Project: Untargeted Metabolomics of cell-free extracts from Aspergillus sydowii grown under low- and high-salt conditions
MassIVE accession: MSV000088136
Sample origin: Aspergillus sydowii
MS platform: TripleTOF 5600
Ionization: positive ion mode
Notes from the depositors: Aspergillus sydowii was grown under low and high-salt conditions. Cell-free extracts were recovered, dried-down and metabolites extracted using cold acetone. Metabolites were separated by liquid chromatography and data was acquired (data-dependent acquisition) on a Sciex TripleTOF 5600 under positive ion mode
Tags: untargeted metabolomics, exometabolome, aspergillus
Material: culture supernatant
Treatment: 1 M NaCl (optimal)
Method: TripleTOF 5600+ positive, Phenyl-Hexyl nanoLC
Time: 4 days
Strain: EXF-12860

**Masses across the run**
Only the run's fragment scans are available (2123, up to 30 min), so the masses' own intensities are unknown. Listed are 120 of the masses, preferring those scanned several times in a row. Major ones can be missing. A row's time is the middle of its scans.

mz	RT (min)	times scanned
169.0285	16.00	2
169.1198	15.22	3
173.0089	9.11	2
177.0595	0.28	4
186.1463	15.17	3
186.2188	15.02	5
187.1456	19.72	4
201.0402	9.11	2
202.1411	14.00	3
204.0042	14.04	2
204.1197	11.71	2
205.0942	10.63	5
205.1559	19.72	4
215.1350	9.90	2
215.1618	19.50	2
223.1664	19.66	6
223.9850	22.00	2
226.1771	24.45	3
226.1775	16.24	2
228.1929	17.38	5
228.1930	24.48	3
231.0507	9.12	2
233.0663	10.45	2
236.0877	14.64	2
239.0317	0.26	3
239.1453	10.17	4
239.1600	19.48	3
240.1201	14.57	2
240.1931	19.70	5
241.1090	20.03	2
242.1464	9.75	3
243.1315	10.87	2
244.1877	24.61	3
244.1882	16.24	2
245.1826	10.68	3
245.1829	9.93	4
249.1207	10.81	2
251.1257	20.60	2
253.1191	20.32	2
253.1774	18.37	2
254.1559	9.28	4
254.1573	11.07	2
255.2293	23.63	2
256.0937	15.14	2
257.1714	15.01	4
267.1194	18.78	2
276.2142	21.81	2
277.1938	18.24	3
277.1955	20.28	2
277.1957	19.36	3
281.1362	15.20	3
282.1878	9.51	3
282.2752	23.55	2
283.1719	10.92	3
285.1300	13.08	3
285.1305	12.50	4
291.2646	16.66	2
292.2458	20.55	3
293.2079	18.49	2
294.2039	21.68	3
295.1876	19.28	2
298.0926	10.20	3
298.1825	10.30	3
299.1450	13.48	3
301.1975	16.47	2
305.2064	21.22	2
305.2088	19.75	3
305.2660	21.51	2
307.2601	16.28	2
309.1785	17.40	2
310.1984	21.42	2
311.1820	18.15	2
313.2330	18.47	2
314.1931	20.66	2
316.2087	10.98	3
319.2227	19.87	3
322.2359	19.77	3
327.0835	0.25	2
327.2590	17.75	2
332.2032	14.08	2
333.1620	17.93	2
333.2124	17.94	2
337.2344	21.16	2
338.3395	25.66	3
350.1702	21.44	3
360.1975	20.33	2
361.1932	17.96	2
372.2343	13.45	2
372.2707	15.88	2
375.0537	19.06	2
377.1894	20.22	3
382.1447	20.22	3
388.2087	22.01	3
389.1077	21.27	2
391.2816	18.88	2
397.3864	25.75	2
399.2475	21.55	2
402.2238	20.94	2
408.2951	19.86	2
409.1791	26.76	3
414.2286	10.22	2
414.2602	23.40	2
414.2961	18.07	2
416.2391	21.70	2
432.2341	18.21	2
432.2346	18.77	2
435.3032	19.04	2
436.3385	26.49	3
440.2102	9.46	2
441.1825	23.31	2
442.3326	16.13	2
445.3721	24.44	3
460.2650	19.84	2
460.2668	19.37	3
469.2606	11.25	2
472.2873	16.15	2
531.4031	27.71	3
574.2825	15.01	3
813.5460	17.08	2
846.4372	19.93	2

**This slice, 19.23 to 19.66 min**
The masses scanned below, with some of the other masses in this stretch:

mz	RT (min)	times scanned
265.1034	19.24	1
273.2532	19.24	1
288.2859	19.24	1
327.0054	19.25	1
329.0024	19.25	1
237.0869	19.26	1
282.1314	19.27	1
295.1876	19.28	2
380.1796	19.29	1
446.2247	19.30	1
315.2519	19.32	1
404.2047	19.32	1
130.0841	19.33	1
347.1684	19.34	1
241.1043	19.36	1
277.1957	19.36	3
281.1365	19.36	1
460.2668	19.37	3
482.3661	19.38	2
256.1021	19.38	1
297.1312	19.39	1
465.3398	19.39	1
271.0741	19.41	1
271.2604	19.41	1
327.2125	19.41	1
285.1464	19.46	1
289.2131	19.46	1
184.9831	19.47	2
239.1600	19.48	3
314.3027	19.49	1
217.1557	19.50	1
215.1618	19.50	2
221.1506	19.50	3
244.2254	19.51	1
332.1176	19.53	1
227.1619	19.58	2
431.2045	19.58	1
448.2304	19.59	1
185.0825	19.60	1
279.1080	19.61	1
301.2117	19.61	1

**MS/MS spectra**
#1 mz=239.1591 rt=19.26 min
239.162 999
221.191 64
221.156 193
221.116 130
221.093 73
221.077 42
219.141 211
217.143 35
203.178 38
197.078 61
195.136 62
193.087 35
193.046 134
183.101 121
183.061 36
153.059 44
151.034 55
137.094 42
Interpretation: Best ion formula, uncertain: C12H24NaO3+. Another ion of the same compound would help confirm this.

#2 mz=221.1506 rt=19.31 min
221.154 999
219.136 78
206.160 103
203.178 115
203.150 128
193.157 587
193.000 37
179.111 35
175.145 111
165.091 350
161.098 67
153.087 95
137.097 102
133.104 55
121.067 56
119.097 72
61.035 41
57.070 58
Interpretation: C14H21O2+; most likely C14H20O2 as [M+H]+. No structure assigned. This scan alone may not settle the call.
Assigned peaks: m/z 221.154 precursor | m/z 193.157 C13H21O+ loss of CO | m/z 165.091 C10H13O2+ loss of C4H8 | m/z 137.097 C9H13O+ loss of C5H8O | m/z 57.070 C4H9+

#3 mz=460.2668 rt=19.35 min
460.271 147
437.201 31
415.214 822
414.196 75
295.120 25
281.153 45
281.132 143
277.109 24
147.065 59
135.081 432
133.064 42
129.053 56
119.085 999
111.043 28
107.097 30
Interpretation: Best ion formula, uncertain: C26H38NO6+.
Assigned peaks: m/z 460.271 precursor | m/z 415.214 C24H31O6+ loss of C2H7N | m/z 281.153 C19H21O2+ | m/z 147.065 C6H11O4+ | m/z 135.081 C9H11O+ | m/z 133.064 C9H9O+ | m/z 129.053 C6H9O3+ | m/z 119.085 C9H11+

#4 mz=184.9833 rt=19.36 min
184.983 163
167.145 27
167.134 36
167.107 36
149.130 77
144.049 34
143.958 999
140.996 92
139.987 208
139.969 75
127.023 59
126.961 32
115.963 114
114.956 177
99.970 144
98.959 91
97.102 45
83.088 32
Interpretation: Reads as inorganic or metal-containing ion.

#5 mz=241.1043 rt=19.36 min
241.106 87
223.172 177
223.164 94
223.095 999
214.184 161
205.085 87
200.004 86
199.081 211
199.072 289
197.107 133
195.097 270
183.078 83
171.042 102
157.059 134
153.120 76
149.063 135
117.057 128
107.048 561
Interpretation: Best ion formula, uncertain: C12H17O5+. This scan alone may not settle the call.

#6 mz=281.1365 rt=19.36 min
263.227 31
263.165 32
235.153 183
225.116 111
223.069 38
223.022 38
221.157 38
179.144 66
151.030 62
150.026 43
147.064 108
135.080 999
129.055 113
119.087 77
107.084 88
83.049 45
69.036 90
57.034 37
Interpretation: Best ion formula, uncertain: C15H21O5+.
Assigned peaks: m/z 179.144 C12H19O+ | m/z 147.064 C6H11O4+ | m/z 135.080 C9H11O+ | m/z 129.055 C6H9O3+ | m/z 119.087 C9H11+ | m/z 83.049 C5H7O+

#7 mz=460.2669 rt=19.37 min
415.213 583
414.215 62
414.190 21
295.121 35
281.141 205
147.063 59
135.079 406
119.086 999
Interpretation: Best ion formula, uncertain: C26H38NO6+.
Assigned peaks: m/z 415.213 C24H31O6+ loss of C2H7N | m/z 147.063 C6H11O4+ | m/z 135.079 C9H11O+ | m/z 119.086 C9H11+

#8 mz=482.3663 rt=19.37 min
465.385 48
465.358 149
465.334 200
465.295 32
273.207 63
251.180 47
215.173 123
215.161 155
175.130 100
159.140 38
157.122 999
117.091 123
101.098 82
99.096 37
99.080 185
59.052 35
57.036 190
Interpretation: C24H52NO8+; most likely C24H48O8 as [M+NH4]+. No structure assigned. This scan alone may not settle the call.
Assigned peaks: m/z 251.180 C19H23+ | m/z 157.122 C9H17O2+ | m/z 117.091 C6H13O2+ | m/z 99.080 C6H11O+
Possible structures for C24H48O8 [M+NH4]+ (probability): CCC(C)(C)C(=O)OCCCOCCCOCCCOCCCOCCCOCCCO 0.08 | C=CCOCC(C)OCC(C)OCC(C)OCC(C)OCC(C)OCC(C)OCC(C)O (in silico) 0.07 | none of these 0.85

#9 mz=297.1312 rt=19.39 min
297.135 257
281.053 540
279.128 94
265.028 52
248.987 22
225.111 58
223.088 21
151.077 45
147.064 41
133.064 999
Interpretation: Reads as siloxane background ion.

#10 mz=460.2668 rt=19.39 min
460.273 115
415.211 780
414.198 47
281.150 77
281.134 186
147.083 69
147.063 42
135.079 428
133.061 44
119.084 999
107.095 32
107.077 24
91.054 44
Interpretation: Best ion formula, uncertain: C26H38NO6+.
Assigned peaks: m/z 460.273 precursor | m/z 415.211 C24H31O6+ loss of C2H7N | m/z 135.079 C9H11O+ | m/z 119.084 C9H11+ | m/z 91.054 C7H7+

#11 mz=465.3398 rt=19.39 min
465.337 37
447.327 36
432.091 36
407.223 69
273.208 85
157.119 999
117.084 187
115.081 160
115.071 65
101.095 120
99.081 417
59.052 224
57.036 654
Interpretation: Elutes with scan 8, and together they fit one molecule, C24H48O8, as [M+NH4]+ there and [M+H]+ here. So this ion is probably C24H49O8+.

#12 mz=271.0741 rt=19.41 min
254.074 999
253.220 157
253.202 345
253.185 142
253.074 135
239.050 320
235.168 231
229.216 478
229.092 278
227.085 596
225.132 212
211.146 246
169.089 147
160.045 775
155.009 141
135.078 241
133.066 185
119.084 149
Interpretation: Mass differences fit CH4O to 239.050, CO2 to 227.085.

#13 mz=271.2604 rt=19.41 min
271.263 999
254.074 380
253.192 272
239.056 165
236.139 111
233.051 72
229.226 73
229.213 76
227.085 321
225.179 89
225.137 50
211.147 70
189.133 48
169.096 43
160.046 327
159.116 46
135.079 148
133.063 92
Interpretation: Best ion formula, uncertain: C17H35O2+. This scan alone may not settle the call.

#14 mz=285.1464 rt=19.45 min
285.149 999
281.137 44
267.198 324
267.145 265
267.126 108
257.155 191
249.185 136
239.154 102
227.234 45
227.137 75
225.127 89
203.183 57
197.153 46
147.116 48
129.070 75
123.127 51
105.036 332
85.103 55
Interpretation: Best ion formula, uncertain: C16H22NaO3+. Another ion of the same compound would help confirm this.

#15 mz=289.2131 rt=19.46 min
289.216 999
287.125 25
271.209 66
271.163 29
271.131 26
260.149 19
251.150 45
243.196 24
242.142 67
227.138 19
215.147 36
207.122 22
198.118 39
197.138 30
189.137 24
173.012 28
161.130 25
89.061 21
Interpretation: By mass alone: 89.061 C4H9O2+. Often a marker: 89.061 (polyethylene glycol unit); isomers are possible.

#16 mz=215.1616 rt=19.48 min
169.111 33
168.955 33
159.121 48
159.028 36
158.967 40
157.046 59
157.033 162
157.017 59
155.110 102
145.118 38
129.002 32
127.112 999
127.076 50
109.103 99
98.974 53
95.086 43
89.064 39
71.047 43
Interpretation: C12H23O3+; most likely C12H22O3 as [M+H]+. No structure assigned. This scan alone may not settle the call.
Assigned peaks: m/z 127.112 C8H15O+ loss of C4H8O2 | m/z 127.076 C7H11O2+ loss of C5H12O | m/z 109.103 C8H13+ | m/z 95.086 C7H11+ | m/z 71.047 C4H7O+

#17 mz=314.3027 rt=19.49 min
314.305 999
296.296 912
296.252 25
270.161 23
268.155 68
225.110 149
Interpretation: Best ion formula, uncertain: C19H40NO2+.
Assigned peaks: m/z 314.305 precursor | m/z 296.296 C19H38NO+ loss of H2O

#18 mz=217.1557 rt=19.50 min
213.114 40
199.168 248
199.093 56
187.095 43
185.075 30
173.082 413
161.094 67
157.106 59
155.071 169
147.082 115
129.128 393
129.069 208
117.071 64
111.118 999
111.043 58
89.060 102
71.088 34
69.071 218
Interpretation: By mass alone: 111.118 C8H15+, 89.060 C4H9O2+, 69.071 C5H9+.

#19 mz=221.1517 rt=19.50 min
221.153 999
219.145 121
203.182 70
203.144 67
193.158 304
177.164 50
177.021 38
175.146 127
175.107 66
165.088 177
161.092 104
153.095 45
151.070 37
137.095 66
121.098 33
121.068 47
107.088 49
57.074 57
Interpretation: Composition C14H21O2+; not identified further. This scan alone may not settle the call.

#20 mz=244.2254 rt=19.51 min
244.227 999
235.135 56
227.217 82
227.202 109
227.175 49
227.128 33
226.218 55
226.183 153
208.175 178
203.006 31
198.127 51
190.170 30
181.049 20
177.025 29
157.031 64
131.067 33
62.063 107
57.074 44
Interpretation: Best ion formula, uncertain: C14H30NO2+.

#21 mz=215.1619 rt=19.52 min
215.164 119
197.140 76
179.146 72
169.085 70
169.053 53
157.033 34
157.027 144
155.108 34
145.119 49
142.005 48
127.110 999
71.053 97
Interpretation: C12H23O3+; most likely C12H22O3 as [M+H]+. No structure assigned. This scan alone may not settle the call.
Assigned peaks: m/z 215.164 precursor | m/z 127.110 C8H15O+ loss of C4H8O2

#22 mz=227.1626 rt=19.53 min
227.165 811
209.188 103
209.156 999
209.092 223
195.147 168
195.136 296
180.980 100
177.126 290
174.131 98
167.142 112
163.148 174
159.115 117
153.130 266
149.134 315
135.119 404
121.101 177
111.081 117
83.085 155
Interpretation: Best ion formula, uncertain: C13H23O3+.
Assigned peaks: m/z 227.165 precursor | m/z 209.156 C13H21O2+ loss of H2O | m/z 177.126 C12H17O+ | m/z 167.142 C11H19O+ loss of C2H4O2 | m/z 163.148 C12H19+ loss of CH2O2 + H2O | m/z 159.115 C12H15+ | m/z 149.134 C11H17+ loss of C2H6O3 | m/z 135.119 C10H15+ loss of C3H8O3 | m/z 121.101 C9H13+ | m/z 111.081 C7H11O+ | m/z 83.085 C6H11+
Possible structures for C13H22O3 [M+H]+ (probability): Methyl dihydrojasmonate, CCCCCC1C(=O)CCC1CC(=O)OC 0.17 | none of these 0.83

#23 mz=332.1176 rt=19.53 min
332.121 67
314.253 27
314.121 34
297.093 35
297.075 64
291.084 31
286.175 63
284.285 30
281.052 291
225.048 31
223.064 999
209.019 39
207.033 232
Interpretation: Reads as siloxane background ion.

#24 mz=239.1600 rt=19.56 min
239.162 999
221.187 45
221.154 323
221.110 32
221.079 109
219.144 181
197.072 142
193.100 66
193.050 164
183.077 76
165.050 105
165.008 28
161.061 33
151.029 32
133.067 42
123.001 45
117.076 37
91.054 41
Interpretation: Best ion formula, uncertain: C12H24NaO3+. Another ion of the same compound would help confirm this.

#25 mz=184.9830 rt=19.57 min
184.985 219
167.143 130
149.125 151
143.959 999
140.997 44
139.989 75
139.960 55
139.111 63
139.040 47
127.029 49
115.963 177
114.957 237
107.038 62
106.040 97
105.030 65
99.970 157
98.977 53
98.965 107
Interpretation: Reads as inorganic or metal-containing ion.

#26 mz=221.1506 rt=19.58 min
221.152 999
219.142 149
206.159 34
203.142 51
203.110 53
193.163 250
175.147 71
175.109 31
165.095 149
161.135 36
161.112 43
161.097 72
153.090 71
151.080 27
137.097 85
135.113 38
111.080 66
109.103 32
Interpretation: Composition C14H21O2+; not identified further. This scan alone may not settle the call.

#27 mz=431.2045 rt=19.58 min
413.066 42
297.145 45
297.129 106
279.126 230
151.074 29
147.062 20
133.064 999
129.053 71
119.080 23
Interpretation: C24H31O7+; most likely C24H30O7 as [M+H]+. No structure assigned. Likely class: Benzene and substituted derivatives.
Assigned peaks: m/z 297.129 C22H17O+ | m/z 279.126 C15H19O5+ | m/z 133.064 C9H9O+ | m/z 129.053 C6H9O3+

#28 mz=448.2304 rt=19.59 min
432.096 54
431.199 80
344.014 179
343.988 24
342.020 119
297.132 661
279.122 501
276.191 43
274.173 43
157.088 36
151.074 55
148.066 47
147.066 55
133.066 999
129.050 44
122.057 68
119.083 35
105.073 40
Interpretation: Elutes with scan 27, and the two masses fit one molecule, C24H30O7, as [M+H]+ there and [M+NH4]+ here. So this ion is probably C24H34NO7+.
Assigned peaks: m/z 297.132 C15H21O6+ | m/z 279.122 C15H19O5+ | m/z 151.074 C9H11O2+ | m/z 147.066 C6H11O4+ | m/z 133.066 C9H9O+

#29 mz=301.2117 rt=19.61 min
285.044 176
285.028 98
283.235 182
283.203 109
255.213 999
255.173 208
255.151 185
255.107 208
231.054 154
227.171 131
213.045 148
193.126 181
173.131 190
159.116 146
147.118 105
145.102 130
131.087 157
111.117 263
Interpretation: Mass differences fit H2O to 283.203, C2H6O to 255.173. By mass alone: 111.117 C8H15+.

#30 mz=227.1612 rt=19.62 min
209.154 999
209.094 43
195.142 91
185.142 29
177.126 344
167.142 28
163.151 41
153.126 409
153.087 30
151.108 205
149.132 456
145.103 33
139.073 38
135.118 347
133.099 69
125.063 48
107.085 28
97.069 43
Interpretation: Tentatively Methyl dihydrojasmonate, CCCCCC1C(=O)CCC1CC(=O)OC (C13H22O3, [M+H]+).
Assigned peaks: m/z 209.154 C13H21O2+ loss of H2O | m/z 177.126 C12H17O+ | m/z 153.126 C10H17O+ loss of C3H6O2 | m/z 149.132 C11H17+ loss of C2H6O3 | m/z 135.118 C10H15+ loss of C3H8O3
Possible structures for C13H22O3 [M+H]+ (probability): Methyl dihydrojasmonate, CCCCCC1C(=O)CCC1CC(=O)OC 0.67 | CCCCC1OC2CC(CC(=O)OC)C1C2 0.05 | none of these 0.28

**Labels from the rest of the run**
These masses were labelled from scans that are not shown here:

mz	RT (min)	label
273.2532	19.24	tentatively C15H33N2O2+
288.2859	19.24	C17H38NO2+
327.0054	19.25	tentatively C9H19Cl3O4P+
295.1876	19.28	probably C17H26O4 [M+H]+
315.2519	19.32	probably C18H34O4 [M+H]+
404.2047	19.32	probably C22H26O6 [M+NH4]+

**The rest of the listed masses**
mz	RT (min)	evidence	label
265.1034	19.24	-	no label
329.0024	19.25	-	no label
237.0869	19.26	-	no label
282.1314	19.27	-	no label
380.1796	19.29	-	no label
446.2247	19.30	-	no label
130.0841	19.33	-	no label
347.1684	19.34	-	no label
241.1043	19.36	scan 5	tentatively C12H17O5+
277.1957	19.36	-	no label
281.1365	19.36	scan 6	tentatively C15H21O5+
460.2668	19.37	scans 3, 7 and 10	tentatively C26H38NO6+
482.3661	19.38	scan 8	probably C24H48O8 [M+NH4]+
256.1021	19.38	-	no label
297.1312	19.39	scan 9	probably a siloxane background ion
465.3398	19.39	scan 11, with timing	probably [M+H]+ of the molecule that gives 482.3661 (C24H48O8)
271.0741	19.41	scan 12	no label
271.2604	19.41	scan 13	tentatively C17H35O2+
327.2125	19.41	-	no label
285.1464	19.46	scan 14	tentatively C16H22NaO3+
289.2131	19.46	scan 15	no label
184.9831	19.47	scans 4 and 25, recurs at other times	probably an inorganic or metal-containing ion (perhaps background, or a peak's tail)
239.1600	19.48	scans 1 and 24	tentatively C12H24NaO3+
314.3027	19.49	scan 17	tentatively C19H40NO2+
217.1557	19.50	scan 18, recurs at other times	no label (perhaps background, or a peak's tail)
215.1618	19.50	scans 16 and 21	probably C12H22O3 [M+H]+
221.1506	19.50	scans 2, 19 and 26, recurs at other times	probably C14H20O2 [M+H]+ (perhaps background, or a peak's tail)
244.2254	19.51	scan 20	tentatively C14H30NO2+
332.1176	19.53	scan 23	probably a siloxane background ion
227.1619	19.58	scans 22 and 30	tentatively Methyl dihydrojasmonate, C13H22O3 [M+H]+
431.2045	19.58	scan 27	probably C24H30O7 [M+H]+
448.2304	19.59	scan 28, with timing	probably [M+NH4]+ of the molecule that gives 431.2045 (C24H30O7)
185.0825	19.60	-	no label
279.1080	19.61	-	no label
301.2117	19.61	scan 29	no label

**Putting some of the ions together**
- At 19.38 min, 2 masses probably come from one molecule, C24H48O8: 482.3661 [M+NH4]+ and 465.3398 [M+H]+.
- At 19.58 min, 2 masses probably come from one molecule, C24H30O7: 431.2045 [M+H]+ and 448.2304 [M+NH4]+.